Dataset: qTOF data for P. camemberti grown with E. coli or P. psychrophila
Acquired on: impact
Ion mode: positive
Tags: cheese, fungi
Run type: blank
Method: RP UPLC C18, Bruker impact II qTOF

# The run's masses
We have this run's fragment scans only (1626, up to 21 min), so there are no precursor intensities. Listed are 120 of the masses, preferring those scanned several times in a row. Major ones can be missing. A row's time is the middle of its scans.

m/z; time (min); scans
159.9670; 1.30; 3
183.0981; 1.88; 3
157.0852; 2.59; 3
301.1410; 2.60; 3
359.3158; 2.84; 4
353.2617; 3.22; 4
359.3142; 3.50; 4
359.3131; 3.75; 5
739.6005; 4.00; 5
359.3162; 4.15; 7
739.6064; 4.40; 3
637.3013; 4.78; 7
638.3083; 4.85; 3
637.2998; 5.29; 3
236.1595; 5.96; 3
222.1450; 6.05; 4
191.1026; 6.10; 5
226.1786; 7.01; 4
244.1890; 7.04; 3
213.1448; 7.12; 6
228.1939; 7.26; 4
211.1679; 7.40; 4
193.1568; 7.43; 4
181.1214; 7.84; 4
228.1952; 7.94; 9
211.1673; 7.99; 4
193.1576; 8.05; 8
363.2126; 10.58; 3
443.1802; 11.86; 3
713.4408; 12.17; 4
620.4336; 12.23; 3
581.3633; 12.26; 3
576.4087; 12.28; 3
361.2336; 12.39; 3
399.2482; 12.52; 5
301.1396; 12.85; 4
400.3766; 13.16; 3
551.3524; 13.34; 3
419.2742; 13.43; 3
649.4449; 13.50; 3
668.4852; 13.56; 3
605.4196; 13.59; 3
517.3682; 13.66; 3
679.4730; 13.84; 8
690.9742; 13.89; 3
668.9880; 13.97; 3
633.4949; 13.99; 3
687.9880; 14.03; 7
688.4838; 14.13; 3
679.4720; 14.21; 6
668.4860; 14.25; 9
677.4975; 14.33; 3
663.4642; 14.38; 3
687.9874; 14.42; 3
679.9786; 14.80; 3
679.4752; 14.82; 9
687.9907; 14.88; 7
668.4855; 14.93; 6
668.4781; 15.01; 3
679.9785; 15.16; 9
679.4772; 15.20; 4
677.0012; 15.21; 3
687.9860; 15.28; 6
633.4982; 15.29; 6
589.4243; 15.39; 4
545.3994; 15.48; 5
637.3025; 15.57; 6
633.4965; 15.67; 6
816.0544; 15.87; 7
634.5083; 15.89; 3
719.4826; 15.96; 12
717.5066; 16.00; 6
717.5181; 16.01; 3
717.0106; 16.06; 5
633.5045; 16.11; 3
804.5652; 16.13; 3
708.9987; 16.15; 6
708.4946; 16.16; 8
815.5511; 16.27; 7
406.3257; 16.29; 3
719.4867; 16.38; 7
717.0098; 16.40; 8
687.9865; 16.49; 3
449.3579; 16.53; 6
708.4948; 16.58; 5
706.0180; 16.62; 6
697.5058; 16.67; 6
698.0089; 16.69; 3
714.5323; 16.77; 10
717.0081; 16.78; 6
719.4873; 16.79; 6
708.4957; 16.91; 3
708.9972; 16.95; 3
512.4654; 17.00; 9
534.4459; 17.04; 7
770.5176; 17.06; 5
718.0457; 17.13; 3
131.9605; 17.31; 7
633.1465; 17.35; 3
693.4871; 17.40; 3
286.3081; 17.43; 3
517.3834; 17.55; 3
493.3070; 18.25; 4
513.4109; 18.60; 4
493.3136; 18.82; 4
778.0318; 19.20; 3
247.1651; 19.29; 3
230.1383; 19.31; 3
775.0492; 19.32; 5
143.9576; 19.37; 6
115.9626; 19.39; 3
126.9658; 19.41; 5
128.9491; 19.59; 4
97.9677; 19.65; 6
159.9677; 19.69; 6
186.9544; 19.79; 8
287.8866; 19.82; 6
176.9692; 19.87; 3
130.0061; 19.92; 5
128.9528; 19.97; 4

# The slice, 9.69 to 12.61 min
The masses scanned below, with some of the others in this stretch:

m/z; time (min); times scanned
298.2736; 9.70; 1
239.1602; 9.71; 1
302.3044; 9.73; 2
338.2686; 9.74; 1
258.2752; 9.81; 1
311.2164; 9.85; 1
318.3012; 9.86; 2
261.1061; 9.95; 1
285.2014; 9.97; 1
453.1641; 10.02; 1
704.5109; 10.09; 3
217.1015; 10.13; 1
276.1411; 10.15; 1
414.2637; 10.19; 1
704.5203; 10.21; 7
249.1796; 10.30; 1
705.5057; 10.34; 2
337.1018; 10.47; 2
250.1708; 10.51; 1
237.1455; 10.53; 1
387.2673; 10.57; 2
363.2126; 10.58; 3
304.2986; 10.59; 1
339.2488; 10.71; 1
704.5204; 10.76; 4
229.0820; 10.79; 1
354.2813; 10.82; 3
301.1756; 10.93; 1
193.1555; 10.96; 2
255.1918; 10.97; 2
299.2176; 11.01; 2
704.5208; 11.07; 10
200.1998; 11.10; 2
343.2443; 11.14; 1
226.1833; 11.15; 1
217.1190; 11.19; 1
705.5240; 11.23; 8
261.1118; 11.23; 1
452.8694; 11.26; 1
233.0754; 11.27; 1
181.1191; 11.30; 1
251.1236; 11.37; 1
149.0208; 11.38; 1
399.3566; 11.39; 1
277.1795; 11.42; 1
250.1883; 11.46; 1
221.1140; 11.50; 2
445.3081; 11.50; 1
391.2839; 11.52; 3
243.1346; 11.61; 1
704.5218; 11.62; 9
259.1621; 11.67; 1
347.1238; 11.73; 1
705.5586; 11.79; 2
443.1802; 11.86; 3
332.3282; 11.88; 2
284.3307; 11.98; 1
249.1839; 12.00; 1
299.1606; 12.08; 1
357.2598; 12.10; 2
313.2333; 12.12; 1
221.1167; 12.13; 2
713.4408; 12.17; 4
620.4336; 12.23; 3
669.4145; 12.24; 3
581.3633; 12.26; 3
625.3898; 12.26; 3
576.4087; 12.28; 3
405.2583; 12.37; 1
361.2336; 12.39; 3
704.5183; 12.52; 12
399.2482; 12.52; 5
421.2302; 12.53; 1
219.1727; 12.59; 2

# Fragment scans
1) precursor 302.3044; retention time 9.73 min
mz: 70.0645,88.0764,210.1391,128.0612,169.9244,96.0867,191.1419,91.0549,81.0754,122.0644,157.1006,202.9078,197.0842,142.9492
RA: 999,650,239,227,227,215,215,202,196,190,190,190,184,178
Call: Ion formula C18H40NO2+; adduct and structure open. A better scan would help confirm this. Much of the strong signal is not assigned to this ion.

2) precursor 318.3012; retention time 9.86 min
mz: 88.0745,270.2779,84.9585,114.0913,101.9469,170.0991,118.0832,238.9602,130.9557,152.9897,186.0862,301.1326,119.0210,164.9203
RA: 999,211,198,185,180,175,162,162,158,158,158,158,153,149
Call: Best ion formula, uncertain: C18H40NO3+. Much of the strong signal is not assigned to this ion.

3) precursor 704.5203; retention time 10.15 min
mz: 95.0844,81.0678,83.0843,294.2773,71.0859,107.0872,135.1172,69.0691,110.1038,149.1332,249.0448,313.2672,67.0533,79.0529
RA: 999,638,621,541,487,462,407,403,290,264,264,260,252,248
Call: Ion formula C38H75NO8P+; adduct and structure open.

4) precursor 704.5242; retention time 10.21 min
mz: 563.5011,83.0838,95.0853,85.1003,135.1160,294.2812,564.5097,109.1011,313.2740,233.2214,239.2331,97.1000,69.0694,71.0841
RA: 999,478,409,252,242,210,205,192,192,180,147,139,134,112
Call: Ion formula C38H75NO8P+; adduct and structure open.

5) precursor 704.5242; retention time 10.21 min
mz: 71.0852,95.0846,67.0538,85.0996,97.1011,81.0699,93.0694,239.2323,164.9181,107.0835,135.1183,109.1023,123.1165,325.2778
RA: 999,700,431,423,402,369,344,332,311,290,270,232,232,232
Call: Ion formula C38H75NO8P+; adduct and structure open.

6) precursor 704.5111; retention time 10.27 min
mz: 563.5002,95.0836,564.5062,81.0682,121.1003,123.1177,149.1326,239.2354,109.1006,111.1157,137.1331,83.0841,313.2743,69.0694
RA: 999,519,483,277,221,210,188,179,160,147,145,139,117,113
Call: Best ion formula, uncertain: C34H74NO13+. This spectrum alone may not be enough to confirm it.

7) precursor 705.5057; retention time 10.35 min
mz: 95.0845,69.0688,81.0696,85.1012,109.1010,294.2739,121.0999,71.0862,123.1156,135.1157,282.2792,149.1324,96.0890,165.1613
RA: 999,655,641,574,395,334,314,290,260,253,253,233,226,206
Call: Best ion formula, uncertain: C38H74O9P+.

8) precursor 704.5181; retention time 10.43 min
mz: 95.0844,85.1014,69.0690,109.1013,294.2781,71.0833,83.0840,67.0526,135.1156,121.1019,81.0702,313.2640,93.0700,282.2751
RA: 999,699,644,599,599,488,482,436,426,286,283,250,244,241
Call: Best ion formula, uncertain: C38H75NO8P+.

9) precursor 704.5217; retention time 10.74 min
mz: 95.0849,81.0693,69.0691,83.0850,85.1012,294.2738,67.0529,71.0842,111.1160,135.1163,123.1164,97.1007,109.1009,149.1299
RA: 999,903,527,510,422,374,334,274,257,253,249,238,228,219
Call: Ion C38H75NO8P+, likely [M+NH4]+ of C38H71O8P; structure open. (p = 0.78). Likely class: Glycerophospholipids.
Peaks:
69.0691: C5H9+
81.0693: C6H9+
83.0850: C6H11+
85.1012: C6H13+
95.0849: C7H11+
97.1007: C7H13+
109.1009: C8H13+
111.1160: C8H15+
123.1164: C9H15+
135.1163: C10H15+

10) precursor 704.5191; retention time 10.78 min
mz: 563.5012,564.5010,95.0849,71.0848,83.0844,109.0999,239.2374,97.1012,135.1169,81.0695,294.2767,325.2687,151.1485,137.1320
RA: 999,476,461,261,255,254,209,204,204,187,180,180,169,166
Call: Ion formula C38H75NO8P+; adduct and structure open. (p = 0.92). Likely class: Glycerophospholipids.
Peaks:
71.0848: C5H11+
81.0695: C6H9+
95.0849: C7H11+
97.1012: C7H13+
135.1169: C10H15+
137.1320: C10H17+
151.1485: C11H19+
239.2374: C16H31O+
564.5010: C35H66NO4+

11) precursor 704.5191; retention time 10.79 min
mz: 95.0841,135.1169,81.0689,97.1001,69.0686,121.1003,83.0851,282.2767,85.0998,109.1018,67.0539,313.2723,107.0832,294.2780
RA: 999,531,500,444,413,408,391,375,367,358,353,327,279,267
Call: Ion C38H75NO8P+, likely [M+NH4]+ of C38H71O8P; structure open.

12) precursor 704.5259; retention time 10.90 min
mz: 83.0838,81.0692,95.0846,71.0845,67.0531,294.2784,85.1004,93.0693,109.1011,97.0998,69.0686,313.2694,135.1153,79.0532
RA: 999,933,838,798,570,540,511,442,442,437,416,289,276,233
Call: Ion formula C38H75NO8P+; adduct and structure open.

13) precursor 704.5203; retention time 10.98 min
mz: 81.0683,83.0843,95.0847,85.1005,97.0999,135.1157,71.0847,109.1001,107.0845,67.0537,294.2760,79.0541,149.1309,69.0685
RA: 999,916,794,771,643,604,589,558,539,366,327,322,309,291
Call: Ion formula C38H75NO8P+; adduct and structure open.

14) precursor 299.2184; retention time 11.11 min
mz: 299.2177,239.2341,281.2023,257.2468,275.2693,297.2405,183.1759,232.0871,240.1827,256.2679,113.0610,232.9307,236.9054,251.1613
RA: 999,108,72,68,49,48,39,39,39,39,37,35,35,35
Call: Best ion formula, uncertain: C15H32NaO4+. Another ion of the same compound would help confirm this.

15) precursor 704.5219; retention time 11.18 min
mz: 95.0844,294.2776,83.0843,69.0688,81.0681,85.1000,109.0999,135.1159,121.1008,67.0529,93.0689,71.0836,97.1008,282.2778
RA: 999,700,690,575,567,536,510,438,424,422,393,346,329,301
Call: Ion formula C38H75NO8P+; adduct and structure open.

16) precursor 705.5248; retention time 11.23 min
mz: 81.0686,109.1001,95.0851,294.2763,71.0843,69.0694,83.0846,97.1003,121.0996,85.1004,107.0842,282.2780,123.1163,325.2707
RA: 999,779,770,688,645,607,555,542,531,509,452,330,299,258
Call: Best ion formula, uncertain: C38H75NO8P+. The selected precursor is its M+1 isotope peak.

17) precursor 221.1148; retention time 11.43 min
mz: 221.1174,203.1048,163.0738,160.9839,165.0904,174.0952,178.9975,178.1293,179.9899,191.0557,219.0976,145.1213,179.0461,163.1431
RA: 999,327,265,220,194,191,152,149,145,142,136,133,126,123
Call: Best ion formula, uncertain: C13H17O3+. A better scan would help confirm this.

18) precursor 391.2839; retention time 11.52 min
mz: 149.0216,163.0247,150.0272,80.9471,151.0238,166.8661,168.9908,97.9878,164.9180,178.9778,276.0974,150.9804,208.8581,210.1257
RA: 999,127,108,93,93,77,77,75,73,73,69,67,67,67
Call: Ion formula C24H39O4+; adduct and structure open. Much of the strong signal is not assigned to this ion.

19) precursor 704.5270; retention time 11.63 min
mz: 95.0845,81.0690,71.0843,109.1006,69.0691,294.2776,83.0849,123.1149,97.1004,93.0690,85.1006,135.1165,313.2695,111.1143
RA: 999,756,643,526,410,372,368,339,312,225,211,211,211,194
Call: Ion formula C38H75NO8P+; adduct and structure open. (p = 1.00). Likely class: Glycerophospholipids.
Peaks:
69.0691: C5H9+
81.0690: C6H9+
83.0849: C6H11+
85.1006: C6H13+
93.0690: C7H9+
97.1004: C7H13+
109.1006: C8H13+
135.1165: C10H15+

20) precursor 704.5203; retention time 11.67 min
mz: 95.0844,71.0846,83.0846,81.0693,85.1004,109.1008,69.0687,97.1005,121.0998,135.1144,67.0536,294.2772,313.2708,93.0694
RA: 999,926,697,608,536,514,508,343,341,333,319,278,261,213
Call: Ion formula C38H75NO8P+; adduct and structure open.

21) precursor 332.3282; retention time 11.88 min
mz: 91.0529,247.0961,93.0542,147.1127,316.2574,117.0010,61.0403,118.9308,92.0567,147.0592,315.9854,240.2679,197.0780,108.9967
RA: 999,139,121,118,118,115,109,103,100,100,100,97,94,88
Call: Best ion formula, uncertain: C23H42N+.

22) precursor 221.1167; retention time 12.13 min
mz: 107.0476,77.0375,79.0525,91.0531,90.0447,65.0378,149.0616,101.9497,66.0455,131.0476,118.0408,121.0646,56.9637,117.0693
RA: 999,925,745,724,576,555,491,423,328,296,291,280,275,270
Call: Best ion formula, uncertain: C13H17O3+. Much of the strong signal is not assigned to this ion.

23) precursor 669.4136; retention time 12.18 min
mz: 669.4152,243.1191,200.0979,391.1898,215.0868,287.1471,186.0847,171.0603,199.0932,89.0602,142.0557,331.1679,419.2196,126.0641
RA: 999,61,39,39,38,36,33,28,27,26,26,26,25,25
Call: Best ion formula, uncertain: C34H62NaO11+. Another ion of the same compound would help confirm this.

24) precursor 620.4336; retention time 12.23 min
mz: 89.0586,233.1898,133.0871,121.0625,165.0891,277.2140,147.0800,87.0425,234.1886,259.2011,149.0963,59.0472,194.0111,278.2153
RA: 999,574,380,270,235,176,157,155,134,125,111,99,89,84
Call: Ion C32H62NO10+, likely [M+NH4]+ of C32H58O10; structure open.

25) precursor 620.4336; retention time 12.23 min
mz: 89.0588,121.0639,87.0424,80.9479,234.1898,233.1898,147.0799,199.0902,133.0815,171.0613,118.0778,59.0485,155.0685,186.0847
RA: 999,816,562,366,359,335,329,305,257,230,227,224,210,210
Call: Best ion formula, uncertain: C32H62NO10+. A better scan would help confirm this. Much of the strong signal is not assigned to this ion.

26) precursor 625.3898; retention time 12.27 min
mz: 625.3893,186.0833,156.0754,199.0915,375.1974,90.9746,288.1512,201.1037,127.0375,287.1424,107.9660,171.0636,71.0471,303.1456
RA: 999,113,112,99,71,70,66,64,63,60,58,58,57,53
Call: Comes out with scan 24, and together they fit one molecule, C32H58O10, as [M+NH4]+ there and [M+Na]+ here. That would make the ion C32H58NaO10+.

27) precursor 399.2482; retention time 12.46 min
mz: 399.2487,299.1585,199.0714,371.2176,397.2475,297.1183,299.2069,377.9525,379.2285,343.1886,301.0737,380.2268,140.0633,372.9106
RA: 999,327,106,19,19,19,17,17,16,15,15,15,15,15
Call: Best ion formula, uncertain: C18H40O7P+.

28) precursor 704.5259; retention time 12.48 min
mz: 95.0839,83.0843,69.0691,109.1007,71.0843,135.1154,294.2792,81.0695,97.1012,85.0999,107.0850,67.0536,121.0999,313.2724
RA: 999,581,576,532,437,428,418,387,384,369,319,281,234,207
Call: Ion formula C38H75NO8P+; adduct and structure open.

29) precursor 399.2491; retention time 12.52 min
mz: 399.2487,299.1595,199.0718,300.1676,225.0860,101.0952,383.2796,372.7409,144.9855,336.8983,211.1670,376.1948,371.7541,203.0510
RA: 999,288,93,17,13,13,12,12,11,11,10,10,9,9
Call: Best ion formula, uncertain: C18H40O7P+.

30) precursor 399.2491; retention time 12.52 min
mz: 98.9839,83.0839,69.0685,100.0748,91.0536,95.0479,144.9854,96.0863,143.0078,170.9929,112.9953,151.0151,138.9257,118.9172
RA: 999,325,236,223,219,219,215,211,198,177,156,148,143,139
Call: Ion formula C18H40O7P+; adduct and structure open. A better scan would help confirm this. Much of the strong signal is not assigned to this ion.

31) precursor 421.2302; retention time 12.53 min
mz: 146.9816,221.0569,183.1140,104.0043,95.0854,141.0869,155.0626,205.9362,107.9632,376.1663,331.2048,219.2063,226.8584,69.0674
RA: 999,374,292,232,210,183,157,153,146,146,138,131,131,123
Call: Tentatively Tri(butoxyethyl)phosphate, CCCCOCCOP(=O)(OCCOCCCC)OCCOCCCC (C18H39O7P, [M+Na]+).

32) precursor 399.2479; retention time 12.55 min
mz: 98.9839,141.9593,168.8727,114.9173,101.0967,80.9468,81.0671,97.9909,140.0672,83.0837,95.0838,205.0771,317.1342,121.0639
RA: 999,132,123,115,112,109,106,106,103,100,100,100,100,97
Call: Comes out with scan 31, and the two masses fit one molecule, C18H39O7P, as [M+Na]+ there and [M+H]+ here. [M+H]+ of C18H39O7P, probably Tri(butoxyethyl)phosphate, CCCCOCCOP(=O)(OCCOCCCC)OCCOCCCC. (p = 0.85). Likely class: Organic phosphoric acids and derivatives. A better scan would help confirm this.
Peaks:
98.9839: H4O4P+
101.0967: C6H13O+ (*CCOCCCC)
Chance of each structure for C18H39O7P [M+H]+:
Tri(butoxyethyl)phosphate, CCCCOCCOP(=O)(OCCOCCCC)OCCOCCCC (85%)
tris[2-(2-methylpropoxy)ethyl] phosphate, CC(C)COCCOP(=O)(OCCOCC(C)C)OCCOCC(C)C (3%)
other (12%)

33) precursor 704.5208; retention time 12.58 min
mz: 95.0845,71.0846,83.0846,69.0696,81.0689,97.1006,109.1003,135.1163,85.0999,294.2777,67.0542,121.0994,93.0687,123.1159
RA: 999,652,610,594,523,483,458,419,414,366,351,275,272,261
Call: Ion formula C38H75NO8P+; adduct and structure open. (p = 1.00). Likely class: Glycerophospholipids.
Peaks:
67.0542: C5H7+
69.0696: C5H9+
71.0846: C5H11+
83.0846: C6H11+
97.1006: C7H13+
109.1003: C8H13+
135.1163: C10H15+

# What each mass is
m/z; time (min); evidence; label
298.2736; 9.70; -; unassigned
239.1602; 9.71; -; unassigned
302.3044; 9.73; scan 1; probably C18H40NO2+ (the spectrum may be mixed)
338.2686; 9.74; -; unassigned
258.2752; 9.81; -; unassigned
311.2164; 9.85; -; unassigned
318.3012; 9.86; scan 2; tentatively C18H40NO3+ (the spectrum may be mixed)
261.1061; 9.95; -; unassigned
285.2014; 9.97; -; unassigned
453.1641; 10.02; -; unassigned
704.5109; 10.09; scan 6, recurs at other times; tentatively C34H74NO13+ (perhaps background, or a peak's tail)
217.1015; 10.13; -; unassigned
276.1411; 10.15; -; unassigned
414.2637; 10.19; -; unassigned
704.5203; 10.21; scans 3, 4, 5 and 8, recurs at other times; probably C38H75NO8P+ (perhaps background, or a peak's tail)
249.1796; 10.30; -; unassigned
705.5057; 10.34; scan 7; tentatively C38H74O9P+
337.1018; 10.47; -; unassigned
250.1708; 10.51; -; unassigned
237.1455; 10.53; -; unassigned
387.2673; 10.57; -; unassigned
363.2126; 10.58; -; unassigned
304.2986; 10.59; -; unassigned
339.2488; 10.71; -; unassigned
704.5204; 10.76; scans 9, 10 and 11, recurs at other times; probably C38H71O8P [M+NH4]+ (perhaps background, or a peak's tail)
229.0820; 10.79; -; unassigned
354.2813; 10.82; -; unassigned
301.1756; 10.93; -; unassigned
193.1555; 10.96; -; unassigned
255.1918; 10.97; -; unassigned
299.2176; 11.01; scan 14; tentatively C15H32NaO4+
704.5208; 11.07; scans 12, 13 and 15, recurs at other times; probably C38H75NO8P+ (perhaps background, or a peak's tail)
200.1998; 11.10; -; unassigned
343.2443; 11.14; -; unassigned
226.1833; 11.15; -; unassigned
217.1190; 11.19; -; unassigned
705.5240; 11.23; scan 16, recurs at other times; perhaps an isotope peak of C38H75NO8P+ (perhaps background, or a peak's tail)
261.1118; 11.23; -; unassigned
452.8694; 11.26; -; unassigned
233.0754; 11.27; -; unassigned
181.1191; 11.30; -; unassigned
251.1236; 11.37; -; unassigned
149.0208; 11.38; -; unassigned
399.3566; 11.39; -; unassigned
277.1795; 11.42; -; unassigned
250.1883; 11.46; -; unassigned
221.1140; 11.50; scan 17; tentatively C13H17O3+
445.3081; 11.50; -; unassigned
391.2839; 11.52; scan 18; probably C24H39O4+ (the spectrum may be mixed)
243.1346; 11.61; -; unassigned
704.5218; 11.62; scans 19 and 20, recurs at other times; C38H75NO8P+ (perhaps background, or a peak's tail)
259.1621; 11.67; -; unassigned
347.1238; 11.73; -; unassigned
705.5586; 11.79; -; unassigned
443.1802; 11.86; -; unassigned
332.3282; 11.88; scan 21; tentatively C23H42N+
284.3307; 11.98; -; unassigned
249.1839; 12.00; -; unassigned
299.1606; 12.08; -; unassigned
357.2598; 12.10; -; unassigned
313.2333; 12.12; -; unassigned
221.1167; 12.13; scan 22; tentatively C13H17O3+ (the spectrum may be mixed)
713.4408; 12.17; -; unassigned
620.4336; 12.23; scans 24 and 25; probably C32H58O10 [M+NH4]+
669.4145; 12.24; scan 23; tentatively C34H62NaO11+
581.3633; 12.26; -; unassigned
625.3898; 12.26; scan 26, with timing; probably [M+Na]+ of the molecule that gives 620.4336 (C32H58O10)
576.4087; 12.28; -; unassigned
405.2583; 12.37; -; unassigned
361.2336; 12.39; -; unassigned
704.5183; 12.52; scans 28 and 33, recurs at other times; probably C38H75NO8P+ (perhaps background, or a peak's tail)
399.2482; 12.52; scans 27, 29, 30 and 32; likely Tri(butoxyethyl)phosphate, C18H39O7P [M+H]+, usually a lab contaminant
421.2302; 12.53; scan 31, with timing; probably [M+Na]+ of the molecule that gives 399.2482 (likely Tri(butoxyethyl)phosphate), usually a lab contaminant
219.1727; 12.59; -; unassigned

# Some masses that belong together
- At 12.23 min, 2 masses probably come from one molecule, C32H58O10: 620.4336 [M+NH4]+ and 625.3898 [M+Na]+.
- At 12.52 min, 2 masses probably come from one molecule, likely Tri(butoxyethyl)phosphate (C18H39O7P), usually a lab contaminant: 399.2482 [M+H]+ and 421.2302 [M+Na]+.